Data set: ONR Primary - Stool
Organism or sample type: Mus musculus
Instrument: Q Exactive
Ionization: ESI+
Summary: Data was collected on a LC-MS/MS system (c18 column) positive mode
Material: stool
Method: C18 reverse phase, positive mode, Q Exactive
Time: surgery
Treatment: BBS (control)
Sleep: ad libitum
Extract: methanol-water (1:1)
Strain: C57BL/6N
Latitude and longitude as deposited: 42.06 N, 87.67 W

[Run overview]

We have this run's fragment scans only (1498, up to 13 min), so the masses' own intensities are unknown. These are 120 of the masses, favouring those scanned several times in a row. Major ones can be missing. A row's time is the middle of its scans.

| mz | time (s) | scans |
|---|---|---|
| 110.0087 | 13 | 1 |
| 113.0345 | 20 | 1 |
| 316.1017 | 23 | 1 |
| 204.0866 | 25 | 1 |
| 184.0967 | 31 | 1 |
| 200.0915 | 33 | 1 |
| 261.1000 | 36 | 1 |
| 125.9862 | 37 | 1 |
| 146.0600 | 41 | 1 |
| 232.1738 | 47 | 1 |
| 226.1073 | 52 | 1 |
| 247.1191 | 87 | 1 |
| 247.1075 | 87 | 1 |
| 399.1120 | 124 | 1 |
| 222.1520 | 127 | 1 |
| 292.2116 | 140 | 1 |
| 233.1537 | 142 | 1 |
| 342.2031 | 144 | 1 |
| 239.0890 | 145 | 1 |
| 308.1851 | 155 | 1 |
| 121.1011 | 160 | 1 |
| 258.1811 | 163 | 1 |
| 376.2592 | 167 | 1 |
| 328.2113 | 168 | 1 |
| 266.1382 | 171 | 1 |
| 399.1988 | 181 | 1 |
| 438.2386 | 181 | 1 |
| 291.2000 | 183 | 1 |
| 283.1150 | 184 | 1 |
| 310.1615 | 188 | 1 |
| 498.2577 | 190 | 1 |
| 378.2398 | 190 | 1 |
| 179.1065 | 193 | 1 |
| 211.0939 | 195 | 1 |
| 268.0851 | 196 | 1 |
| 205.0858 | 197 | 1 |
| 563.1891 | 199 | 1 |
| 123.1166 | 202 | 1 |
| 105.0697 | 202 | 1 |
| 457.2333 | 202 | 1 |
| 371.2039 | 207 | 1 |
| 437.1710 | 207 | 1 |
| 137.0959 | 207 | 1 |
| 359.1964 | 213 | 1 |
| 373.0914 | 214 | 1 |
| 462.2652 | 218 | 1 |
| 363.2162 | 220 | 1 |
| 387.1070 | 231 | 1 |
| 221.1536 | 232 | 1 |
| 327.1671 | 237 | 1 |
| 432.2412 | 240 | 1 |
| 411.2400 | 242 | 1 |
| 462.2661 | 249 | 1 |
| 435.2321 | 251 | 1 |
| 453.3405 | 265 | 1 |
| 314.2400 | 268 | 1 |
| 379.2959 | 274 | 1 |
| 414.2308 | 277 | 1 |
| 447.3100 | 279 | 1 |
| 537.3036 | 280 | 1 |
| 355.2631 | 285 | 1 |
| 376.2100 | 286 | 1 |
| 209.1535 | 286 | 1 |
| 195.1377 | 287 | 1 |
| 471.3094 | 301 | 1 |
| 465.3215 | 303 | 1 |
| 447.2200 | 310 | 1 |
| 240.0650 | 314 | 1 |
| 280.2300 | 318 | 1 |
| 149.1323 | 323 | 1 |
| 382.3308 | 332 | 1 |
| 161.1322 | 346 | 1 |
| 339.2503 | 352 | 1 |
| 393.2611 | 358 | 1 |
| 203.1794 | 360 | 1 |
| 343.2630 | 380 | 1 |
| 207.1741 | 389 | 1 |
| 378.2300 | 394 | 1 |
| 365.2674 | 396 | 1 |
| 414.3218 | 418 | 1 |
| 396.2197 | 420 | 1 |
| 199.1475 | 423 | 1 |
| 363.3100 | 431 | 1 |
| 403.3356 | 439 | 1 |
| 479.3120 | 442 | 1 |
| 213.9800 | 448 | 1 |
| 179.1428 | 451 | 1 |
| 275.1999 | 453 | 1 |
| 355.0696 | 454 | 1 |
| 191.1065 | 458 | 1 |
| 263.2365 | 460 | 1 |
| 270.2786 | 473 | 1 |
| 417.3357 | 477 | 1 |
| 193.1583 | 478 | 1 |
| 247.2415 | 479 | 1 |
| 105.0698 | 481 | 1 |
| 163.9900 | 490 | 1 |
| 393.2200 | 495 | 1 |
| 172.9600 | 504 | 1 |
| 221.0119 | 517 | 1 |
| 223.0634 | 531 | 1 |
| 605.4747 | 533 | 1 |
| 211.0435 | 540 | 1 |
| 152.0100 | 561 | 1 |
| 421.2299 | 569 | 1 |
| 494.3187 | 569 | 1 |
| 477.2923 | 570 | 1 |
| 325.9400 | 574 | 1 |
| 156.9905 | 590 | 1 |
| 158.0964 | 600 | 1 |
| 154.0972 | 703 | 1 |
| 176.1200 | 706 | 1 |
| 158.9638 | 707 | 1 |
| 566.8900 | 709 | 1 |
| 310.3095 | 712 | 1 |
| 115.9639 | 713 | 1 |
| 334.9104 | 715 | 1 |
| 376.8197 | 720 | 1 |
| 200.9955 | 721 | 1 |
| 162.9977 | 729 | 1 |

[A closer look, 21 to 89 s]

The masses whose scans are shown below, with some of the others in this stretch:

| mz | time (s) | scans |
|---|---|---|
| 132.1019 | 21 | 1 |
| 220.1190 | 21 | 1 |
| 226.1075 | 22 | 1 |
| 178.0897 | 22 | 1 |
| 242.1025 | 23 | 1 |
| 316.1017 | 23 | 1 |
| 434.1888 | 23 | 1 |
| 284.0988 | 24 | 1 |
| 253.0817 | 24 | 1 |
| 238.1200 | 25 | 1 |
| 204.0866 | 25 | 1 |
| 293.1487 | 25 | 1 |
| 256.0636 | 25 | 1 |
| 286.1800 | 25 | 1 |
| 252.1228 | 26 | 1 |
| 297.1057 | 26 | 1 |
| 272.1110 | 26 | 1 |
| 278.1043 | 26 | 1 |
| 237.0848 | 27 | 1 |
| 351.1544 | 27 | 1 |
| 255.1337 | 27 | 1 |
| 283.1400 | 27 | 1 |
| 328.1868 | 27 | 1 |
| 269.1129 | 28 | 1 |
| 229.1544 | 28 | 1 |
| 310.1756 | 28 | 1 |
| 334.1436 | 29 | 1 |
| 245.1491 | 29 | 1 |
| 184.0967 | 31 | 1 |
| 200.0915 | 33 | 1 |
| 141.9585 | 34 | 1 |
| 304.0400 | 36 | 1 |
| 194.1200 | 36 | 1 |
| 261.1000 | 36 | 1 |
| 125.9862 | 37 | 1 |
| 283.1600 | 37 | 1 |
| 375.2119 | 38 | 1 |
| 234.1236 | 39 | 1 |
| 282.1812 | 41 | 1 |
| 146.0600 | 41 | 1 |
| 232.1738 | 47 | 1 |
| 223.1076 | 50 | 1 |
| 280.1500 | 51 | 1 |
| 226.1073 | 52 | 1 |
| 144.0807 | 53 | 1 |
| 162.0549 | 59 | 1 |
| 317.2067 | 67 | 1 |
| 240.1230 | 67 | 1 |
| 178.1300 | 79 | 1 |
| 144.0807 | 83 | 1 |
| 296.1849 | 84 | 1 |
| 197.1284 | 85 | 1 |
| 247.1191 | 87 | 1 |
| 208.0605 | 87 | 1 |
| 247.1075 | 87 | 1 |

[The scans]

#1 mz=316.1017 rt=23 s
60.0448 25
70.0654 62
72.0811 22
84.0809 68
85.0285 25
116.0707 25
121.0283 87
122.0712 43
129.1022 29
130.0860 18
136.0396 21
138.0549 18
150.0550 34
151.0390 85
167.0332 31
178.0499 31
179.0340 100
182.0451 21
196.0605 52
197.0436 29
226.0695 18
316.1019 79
Mass differences fit C6H12O6 to 136.0396. Fragments: 179.0340 C9H7O4+, 151.0390 C8H7O3+, 121.0283 C7H5O2+, 84.0809 C5H10N+. Best ion formula, uncertain: C13H18NO8+. (p = 0.76).
Ranked candidates for C13H19NO9 [M+H-H2O]+:
5-N-Acetyl-9-O-acetyl-2-deoxy-2,3-didehydro-neuraminic acid, CC(=O)NC1C(O)C=C(C(=O)O)OC1C(O)C(O)COC(C)=O, p=12%
none of these, p=88%

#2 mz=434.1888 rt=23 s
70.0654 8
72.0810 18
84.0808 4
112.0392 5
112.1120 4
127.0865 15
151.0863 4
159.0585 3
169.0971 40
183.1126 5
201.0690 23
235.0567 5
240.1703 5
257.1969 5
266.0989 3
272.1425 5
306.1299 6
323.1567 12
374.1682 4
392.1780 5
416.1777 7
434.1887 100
Mass differences fit H2O to 416.1777, C2H2O to 392.1780. Assigned ions: 416.1777 C17H30N5O3S2+, 323.1567 C12H27N4O2S2+, 169.0971 C8H13N2O2+, 127.0865 C6H11N2O+, 72.0810 C4H10N+, 70.0654 C4H8N+. C17H32N5O4S2+; most likely C17H31N5O4S2 as [M+H]+. No structure assigned. (p = 0.87)

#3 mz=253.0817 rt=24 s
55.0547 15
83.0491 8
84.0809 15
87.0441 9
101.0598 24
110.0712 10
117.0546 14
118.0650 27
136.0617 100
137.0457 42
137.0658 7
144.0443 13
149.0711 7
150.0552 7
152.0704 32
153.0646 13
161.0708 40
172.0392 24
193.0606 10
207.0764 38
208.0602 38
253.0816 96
Mass differences fit CH3NO to 208.0602, CH2O2 to 207.0764, C2H4O2 to 193.0606. Composition C11H13N2O5+; not identified further. This scan alone may not settle the call. (p = 0.92)

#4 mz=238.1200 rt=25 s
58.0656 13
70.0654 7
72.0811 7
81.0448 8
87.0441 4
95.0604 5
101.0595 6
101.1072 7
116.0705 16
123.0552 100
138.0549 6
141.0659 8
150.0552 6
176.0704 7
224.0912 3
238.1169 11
Small ions: 141.0659 C6H9N2O2+, 123.0552 C6H7N2O+, 116.0705 C5H10NO2+, 81.0448 C4H5N2+, 58.0656 C3H8N+.

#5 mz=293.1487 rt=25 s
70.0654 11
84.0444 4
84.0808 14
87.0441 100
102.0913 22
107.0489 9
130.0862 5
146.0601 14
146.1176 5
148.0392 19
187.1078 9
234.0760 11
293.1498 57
Mass differences fit C3H9N to 234.0760. Assigned ions: 148.0392 C8H6NO2+, 102.0913 C5H12NO+, 87.0441 C4H7O2+, 84.0808 C5H10N+. C15H21N2O4+; most likely C15H21N2O4 as [M]+. No structure assigned. (p = 0.84).
Ranked candidates for C15H21N2O4 [M]+:
C[N+](C)(C)CCOC(=O)CC1(O)C(=O)Nc2ccccc21 (in silico), p=23%
none of these, p=77%

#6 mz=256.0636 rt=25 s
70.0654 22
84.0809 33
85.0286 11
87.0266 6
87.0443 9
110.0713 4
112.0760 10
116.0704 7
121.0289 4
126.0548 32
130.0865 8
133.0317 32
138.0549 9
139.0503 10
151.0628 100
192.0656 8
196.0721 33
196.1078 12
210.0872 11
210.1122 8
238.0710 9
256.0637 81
Best ion formula, uncertain: C11H14NO4S+. This spectrum alone may not be enough to confirm it. (p = 0.66)

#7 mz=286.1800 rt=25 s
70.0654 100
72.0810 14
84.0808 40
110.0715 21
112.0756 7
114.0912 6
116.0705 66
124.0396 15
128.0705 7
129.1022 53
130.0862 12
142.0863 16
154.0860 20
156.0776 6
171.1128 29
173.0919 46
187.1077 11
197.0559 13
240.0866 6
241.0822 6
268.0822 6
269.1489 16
Small ions: 154.0860 C8H12NO2+, 142.0863 C7H12NO2+, 116.0705 C5H10NO2+, 84.0808 C5H10N+, 70.0654 C4H8N+. Often a marker: 84.0808 (lysine or pipecolate immonium), 70.0654 (proline immonium); isomers are possible.

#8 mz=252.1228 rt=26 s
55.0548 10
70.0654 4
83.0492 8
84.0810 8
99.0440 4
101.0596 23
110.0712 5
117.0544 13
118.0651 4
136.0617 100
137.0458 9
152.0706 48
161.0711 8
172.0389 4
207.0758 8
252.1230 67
Fragments: 152.0706 C8H10NO2+, 117.0544 C5H9O3+, 101.0596 C5H9O2+. Composition C13H18NO4+; not identified further.

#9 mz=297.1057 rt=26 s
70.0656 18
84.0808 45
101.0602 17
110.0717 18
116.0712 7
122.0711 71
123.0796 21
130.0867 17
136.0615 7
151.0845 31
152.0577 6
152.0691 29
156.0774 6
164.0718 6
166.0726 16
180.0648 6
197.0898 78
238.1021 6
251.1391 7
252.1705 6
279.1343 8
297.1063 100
Assigned ions: 197.0898 C7H14N2NaO3+, 84.0808 C5H10N+. C11H18N2NaO6+; most likely C11H18N2O6 as [M+Na]+. No structure assigned. (p = 0.84). Likely class: Carboxylic acids and derivatives.
Ranked candidates for C11H18N2O6 [M+Na]+:
CC(=O)NCCCC(NC(=O)CCC(=O)O)C(=O)O (in silico), p=11%
none of these, p=89%

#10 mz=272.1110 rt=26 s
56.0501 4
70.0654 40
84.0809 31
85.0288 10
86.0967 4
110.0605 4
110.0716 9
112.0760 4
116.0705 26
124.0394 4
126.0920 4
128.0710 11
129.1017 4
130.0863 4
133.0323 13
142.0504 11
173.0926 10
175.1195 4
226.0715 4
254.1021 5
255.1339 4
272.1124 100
Small ions: 128.0710 C6H10NO2+, 116.0705 C5H10NO2+, 85.0288 C4H5O2+, 84.0809 C5H10N+, 70.0654 C4H8N+. Often a marker: 84.0809 (lysine or pipecolate immonium), 70.0654 (proline immonium); isomers are possible.

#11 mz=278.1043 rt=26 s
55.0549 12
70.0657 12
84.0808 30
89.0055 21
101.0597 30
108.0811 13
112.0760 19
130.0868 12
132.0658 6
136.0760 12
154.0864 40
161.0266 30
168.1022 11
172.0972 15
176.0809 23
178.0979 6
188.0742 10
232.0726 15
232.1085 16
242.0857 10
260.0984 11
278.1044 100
Assigned product ions: 161.0266 C6H9O3S+, 154.0864 C8H12NO2+, 101.0597 C5H9O2+, 84.0808 C5H10N+. Best ion formula, uncertain: C11H20NO5S+. (p = 0.70)

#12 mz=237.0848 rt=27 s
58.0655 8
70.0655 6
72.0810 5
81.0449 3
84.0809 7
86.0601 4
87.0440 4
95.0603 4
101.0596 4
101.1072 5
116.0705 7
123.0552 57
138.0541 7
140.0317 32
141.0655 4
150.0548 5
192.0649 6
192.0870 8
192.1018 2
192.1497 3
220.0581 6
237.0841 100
Best ion formula, uncertain: C9H14N2NaO4+. (p = 0.74)

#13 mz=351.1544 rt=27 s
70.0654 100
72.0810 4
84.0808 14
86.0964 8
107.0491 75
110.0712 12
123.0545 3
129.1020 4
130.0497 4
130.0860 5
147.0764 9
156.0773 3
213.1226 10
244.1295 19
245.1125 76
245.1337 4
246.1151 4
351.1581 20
Best ion formula, uncertain: C17H23N2O6+. This ion alone may not settle the call. (p = 0.50)

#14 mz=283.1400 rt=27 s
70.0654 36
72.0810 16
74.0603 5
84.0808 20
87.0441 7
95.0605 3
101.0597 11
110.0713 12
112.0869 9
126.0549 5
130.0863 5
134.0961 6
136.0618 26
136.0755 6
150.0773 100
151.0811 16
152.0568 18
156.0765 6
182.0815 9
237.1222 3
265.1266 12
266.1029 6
Small ions: 150.0773 C6H8N5+, 136.0618 C5H6N5+, 84.0808 C5H10N+, 72.0810 C4H10N+, 70.0654 C4H8N+. Often a marker: 136.0618 (protonated adenine), 84.0808 (lysine or pipecolate immonium), 70.0654 (proline immonium); isomers are possible.

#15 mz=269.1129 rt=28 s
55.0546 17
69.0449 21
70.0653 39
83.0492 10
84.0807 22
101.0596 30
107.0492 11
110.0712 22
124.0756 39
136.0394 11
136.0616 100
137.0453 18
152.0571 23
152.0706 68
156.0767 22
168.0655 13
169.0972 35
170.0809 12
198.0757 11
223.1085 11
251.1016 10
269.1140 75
Mass differences fit CH2O2 to 223.1085. C12H17N2O5+; most likely C12H16N2O5 as [M+H]+. No structure assigned. (p = 0.73)

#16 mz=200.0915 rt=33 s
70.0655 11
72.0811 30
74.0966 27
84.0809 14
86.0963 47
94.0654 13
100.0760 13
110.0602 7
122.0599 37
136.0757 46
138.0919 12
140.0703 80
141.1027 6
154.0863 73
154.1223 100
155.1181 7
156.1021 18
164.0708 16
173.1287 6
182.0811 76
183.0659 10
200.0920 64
Mass differences fit H2O to 182.0811, CH2O2 to 154.0863, C2H4O2 to 140.0703, CH2O2 + H2O to 136.0757. Assigned ions: 182.0811 C9H12NO3+, 140.0703 C7H10NO2+. C9H14NO4+; most likely C9H13NO4 as [M+H]+. No structure assigned. (p = 0.72)

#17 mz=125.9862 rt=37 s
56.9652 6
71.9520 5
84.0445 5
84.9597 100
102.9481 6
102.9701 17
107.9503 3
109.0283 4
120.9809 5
Probably not a sample metabolite as such: calcium adduct ion, CaC3H4NO2+. (p = 0.65)

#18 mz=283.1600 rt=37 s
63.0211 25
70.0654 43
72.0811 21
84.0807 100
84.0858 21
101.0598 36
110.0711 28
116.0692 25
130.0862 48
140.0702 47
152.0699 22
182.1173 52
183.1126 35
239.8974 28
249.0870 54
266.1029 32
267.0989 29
Small ions: 110.0711 C5H8N3+, 84.0807 C5H10N+, 72.0811 C4H10N+, 70.0654 C4H8N+. Often a marker: 110.0711 (histidine immonium), 84.0807 (lysine or pipecolate immonium), 70.0654 (proline immonium); isomers are possible.

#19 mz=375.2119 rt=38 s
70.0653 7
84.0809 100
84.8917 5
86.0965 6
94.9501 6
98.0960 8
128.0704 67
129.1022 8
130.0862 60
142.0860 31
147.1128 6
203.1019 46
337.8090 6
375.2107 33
Best ion formula, uncertain: C17H31N2O7+. This ion alone may not settle the call. (p = 0.63)

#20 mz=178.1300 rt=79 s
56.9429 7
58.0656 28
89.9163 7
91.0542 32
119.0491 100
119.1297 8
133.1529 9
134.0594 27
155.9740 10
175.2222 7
Small ions: 119.1297 C4H15N4+, 58.0656 C3H8N+.

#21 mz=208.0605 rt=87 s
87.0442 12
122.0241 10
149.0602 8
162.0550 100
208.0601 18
C10H10NO4+; most likely C10H9NO4 as [M+H]+. No structure assigned. (p = 0.89)

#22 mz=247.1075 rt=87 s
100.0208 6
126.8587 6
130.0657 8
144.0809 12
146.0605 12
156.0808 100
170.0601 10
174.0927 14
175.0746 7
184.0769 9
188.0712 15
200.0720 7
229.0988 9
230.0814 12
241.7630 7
Peaks explained: 188.0712 C11H10NO2+, 156.0808 C11H10N+. C13H15N2O3+; most likely C13H14N2O3 as [M+H]+. No structure assigned. (p = 0.97).
Ranked candidates for C13H14N2O3 [M+H]+:
O=C(O)C1Cc2c([nH]c3ccccc23)C(CO)N1, p=36%
N-Acetyltryptophan, CC(=O)NC(Cc1c[nH]c2ccccc12)C(=O)O, p=4%
none of these, p=60%

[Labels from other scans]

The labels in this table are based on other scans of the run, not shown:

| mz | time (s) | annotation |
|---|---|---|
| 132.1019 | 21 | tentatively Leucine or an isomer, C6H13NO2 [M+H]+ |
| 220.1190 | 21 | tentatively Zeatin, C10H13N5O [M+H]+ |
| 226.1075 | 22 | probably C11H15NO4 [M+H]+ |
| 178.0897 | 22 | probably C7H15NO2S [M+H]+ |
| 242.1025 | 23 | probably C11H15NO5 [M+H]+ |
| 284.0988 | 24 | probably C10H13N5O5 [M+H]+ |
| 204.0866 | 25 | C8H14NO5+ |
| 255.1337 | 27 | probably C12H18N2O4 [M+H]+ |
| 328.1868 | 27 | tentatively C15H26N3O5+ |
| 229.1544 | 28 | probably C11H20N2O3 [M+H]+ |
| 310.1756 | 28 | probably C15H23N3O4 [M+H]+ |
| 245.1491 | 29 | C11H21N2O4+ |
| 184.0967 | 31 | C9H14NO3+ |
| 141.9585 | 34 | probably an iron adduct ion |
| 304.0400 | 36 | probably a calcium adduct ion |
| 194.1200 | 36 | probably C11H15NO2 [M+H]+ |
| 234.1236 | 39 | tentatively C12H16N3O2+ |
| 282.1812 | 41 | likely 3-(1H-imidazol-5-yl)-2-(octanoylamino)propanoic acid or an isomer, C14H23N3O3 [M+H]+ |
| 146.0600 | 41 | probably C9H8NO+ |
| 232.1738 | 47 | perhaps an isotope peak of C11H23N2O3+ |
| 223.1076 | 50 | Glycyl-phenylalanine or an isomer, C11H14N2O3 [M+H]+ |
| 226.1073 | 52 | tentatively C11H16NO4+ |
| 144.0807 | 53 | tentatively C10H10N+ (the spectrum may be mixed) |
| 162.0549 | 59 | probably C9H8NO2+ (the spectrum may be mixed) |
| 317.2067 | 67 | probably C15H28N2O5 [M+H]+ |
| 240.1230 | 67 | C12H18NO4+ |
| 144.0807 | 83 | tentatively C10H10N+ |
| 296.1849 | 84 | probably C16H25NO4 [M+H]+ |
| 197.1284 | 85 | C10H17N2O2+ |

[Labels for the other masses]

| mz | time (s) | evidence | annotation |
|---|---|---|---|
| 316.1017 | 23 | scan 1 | tentatively C13H18NO8+ |
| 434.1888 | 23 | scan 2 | probably C17H31N5O4S2 [M+H]+ |
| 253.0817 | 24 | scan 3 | probably C11H13N2O5+ |
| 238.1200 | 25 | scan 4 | no label |
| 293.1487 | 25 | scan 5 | probably C15H21N2O4 [M]+ |
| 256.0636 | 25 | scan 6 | tentatively C11H14NO4S+ |
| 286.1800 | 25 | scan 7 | no label |
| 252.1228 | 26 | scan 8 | probably C13H18NO4+ |
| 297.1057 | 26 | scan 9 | probably C11H18N2O6 [M+Na]+ |
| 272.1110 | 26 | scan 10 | no label |
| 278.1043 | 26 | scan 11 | tentatively C11H20NO5S+ |
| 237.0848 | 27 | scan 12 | tentatively C9H14N2NaO4+ |
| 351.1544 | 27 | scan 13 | tentatively C17H23N2O6+ |
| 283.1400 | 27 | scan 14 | no label |
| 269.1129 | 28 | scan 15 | probably C12H16N2O5 [M+H]+ |
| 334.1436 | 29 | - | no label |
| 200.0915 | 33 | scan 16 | probably C9H13NO4 [M+H]+ |
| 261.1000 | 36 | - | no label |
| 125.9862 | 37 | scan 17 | probably a calcium adduct ion |
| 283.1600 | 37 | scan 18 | no label |
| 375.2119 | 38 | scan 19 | tentatively C17H31N2O7+ |
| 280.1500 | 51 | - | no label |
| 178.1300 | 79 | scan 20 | no label |
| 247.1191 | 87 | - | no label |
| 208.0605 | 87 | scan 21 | probably C10H9NO4 [M+H]+ |
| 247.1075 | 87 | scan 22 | probably C13H14N2O3 [M+H]+ |